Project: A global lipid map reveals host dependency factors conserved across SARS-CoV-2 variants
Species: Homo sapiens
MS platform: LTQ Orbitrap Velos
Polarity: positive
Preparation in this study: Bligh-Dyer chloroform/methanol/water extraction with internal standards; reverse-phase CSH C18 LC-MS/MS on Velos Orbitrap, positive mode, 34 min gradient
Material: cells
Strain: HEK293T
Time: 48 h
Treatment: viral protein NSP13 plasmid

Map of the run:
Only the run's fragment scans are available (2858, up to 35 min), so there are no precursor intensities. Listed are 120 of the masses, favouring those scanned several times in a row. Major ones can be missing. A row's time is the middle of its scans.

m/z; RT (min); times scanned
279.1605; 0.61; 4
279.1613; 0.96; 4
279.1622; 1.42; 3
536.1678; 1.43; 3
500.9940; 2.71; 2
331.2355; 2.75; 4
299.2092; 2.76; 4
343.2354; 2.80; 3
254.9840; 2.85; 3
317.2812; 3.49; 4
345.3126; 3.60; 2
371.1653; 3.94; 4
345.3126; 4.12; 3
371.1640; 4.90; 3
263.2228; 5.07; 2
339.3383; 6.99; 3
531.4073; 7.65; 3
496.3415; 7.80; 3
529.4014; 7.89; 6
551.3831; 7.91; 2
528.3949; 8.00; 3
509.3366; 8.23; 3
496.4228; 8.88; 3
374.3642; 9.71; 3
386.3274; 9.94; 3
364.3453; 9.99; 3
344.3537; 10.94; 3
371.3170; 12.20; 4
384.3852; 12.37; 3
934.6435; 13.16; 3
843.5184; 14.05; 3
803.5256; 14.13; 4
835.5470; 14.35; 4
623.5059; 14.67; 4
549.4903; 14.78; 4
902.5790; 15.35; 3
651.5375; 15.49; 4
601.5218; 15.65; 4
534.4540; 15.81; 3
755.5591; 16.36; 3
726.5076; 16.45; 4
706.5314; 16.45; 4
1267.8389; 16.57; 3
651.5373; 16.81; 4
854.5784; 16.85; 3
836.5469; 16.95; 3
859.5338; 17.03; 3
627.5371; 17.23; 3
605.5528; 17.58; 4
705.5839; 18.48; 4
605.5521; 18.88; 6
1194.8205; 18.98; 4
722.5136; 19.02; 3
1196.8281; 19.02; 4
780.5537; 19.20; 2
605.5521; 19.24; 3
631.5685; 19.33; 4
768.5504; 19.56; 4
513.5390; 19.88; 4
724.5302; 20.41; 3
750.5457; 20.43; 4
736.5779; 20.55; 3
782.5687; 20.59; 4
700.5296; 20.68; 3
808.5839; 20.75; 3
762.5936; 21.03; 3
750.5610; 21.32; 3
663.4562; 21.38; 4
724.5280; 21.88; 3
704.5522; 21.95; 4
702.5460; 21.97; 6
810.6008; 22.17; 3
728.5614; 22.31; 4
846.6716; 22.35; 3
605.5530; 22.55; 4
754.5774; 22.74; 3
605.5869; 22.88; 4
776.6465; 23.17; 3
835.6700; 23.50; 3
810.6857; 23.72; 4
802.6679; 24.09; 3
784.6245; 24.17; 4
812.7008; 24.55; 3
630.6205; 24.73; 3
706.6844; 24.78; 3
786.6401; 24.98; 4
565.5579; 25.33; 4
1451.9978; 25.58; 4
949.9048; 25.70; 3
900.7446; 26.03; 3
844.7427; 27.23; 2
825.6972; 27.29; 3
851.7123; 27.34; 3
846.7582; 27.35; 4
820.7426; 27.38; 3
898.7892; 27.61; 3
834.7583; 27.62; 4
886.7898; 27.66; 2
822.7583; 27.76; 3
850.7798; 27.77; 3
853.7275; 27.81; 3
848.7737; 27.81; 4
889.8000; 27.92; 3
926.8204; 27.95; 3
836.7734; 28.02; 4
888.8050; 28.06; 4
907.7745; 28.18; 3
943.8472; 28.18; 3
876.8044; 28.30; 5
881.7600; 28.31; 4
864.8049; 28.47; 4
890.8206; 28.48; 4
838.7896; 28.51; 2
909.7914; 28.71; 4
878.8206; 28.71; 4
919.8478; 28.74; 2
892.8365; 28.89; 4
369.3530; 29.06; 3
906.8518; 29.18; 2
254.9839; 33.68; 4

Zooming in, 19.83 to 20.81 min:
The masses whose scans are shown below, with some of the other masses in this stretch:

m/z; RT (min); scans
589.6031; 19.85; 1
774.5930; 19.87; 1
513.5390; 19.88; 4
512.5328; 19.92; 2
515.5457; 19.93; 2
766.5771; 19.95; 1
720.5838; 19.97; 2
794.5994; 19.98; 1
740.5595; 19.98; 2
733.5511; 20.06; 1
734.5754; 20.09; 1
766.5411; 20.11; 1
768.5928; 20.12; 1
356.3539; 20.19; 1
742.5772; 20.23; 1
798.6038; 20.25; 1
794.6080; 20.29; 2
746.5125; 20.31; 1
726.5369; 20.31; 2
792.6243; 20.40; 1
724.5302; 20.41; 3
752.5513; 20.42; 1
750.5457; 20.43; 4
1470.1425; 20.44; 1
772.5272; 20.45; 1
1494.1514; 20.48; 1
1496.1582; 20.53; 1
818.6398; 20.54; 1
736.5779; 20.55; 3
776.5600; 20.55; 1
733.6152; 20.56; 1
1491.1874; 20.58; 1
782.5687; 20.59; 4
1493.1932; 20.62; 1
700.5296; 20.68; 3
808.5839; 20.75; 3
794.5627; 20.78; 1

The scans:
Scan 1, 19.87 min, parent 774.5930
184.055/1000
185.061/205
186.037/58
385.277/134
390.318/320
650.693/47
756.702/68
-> Tentative composition C46H80NO8+. A better scan would help confirm this. Much of the strong signal is not assigned to this ion.

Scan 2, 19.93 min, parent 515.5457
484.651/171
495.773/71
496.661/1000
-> Reads as inorganic or metal-containing ion. (p = 0.65)

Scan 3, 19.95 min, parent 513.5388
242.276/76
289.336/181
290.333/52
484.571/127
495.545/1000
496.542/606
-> Reads as inorganic or metal-containing ion. (p = 0.80)

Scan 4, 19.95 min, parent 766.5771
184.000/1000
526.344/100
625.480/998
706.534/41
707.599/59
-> Tentative composition C44H81NO7P+. A better scan would help confirm this.

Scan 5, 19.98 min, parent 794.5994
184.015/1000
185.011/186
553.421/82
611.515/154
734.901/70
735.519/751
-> Tentative composition C46H83NO7P+. What was isolated is the M+2 isotope of that ion. (p = 0.56)

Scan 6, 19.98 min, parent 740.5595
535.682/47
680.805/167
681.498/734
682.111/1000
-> Tentative composition C40H80NNaO7P+. A better scan would help confirm this. Much of the strong signal is not assigned to this ion.

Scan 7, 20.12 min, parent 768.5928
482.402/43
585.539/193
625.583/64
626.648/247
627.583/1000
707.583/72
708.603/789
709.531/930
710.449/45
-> Tentative composition C44H83NO7P+.

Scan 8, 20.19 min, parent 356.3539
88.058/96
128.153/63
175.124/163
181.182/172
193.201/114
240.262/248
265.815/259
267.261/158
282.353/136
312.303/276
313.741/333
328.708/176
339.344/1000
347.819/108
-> Tentative composition C22H46NO2+. Much of the strong signal is not assigned to this ion.

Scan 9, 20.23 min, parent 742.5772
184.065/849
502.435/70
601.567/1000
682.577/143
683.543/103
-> Tentative composition C42H81NO7P+.

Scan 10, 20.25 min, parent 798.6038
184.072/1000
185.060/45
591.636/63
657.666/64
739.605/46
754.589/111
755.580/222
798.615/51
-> Ion formula C45H85NO8P+; adduct and structure open.

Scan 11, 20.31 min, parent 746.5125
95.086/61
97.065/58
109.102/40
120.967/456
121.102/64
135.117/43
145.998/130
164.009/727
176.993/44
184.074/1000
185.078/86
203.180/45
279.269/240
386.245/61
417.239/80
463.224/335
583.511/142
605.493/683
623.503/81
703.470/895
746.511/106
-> Tentative composition C41H74NNaO7P+. (p = 0.72). Class: Glycerophospholipids.
Peak assignments:
95.086 = C7H11+
97.065 = C6H9O+
109.102 = C8H13+
121.102 = C9H13+
135.117 = C10H15+
145.998 = C2H6NNaO3P+
164.009 = C2H8NNaO4P+
176.993 = C3H7NaO5P+
203.180 = C15H23+
279.269 = C19H35O+
386.245 = C18H38NNaO4P+
417.239 = C19H39NaO6P+
463.224 = C23H37NaO6P+
583.511 = C39H67O3+
605.493 = C39H66NaO3+
703.470 = C39H69NaO7P+
746.511 = C41H74NNaO7P+ (precursor)

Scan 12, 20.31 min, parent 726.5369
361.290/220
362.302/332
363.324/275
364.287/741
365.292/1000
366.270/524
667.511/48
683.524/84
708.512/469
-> Tentative composition C41H75NO7P+. What was isolated is the M+2 isotope of that ion. (p = 0.65)

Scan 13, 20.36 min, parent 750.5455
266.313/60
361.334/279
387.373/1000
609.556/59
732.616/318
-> Likely the lipid PE 38:4 (C43H78NO8P, [M+H-H2O]+). (p = 0.74).
Peak assignments:
361.334 = C21H45O4+

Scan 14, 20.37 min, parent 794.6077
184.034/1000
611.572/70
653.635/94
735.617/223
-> Tentative composition C46H85NO7P+. A better scan would help confirm this. Much of the strong signal is not assigned to this ion.

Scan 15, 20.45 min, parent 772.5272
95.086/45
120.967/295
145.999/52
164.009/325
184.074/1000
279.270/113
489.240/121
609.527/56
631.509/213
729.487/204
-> Tentative composition C43H76NNaO7P+. (p = 0.76). Class: Glycerophospholipids.
Peak assignments:
95.086 = C7H11+
145.999 = C2H6NNaO3P+
164.009 = C2H8NNaO4P+
279.270 = C19H35O+
489.240 = C25H39NaO6P+
609.527 = C41H69O3+
729.487 = C41H71NaO7P+

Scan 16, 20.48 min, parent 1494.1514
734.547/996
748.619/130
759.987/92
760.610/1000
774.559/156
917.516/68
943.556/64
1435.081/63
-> Tentative composition C80H164N2NaO16P2+. Another ion of the same compound would help confirm this. Much of the strong signal is not assigned to this ion.

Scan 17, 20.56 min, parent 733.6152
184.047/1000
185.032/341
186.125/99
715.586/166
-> Tentative composition C41H84N2O6P+. What was isolated is the M+2 isotope of that ion.

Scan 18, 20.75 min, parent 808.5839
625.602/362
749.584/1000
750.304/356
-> Tentative composition C44H84NNaO8P+. (p = 0.75). Class: Glycerophospholipids. A better scan would help confirm this.
Peak assignments:
749.584 = C43H83NaO6P+

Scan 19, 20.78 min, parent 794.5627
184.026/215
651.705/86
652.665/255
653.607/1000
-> Tentative composition C45H79NO8P+. What was isolated is the M+2 isotope of that ion.

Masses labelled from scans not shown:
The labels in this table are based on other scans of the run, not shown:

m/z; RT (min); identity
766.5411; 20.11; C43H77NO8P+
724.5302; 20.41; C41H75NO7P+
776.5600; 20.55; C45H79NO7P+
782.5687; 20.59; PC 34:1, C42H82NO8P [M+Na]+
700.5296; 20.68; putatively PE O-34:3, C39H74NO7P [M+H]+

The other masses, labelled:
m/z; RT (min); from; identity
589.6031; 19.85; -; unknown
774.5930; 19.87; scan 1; tentatively C46H80NO8+ (the spectrum may be mixed)
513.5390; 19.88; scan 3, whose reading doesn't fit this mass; unknown
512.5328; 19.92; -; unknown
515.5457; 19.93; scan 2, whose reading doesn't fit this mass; unknown
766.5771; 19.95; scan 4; tentatively C44H81NO7P+
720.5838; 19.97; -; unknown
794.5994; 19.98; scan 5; perhaps an isotope peak of C46H83NO7P+
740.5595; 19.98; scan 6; tentatively C40H80NNaO7P+ (the spectrum may be mixed)
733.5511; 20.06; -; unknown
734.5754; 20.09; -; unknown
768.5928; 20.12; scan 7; tentatively C44H83NO7P+
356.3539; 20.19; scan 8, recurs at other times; tentatively C22H46NO2+ (the spectrum may be mixed) (perhaps background, or a peak's tail)
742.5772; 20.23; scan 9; tentatively C42H81NO7P+
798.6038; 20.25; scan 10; probably C45H85NO8P+
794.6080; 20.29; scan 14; tentatively C46H85NO7P+ (the spectrum may be mixed)
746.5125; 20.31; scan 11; tentatively C41H74NNaO7P+
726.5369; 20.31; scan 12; perhaps an isotope peak of C41H75NO7P+
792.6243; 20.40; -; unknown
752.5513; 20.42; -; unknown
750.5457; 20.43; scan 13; likely PE 38:4, C43H78NO8P [M+H-H2O]+
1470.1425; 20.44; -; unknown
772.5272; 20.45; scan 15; tentatively C43H76NNaO7P+
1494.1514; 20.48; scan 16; tentatively C80H164N2NaO16P2+ (the spectrum may be mixed)
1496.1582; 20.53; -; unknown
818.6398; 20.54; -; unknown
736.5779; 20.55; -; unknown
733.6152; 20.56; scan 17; perhaps an isotope peak of C41H84N2O6P+
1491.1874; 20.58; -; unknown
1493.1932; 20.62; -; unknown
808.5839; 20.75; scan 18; tentatively C44H84NNaO8P+
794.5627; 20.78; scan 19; perhaps an isotope peak of C45H79NO8P+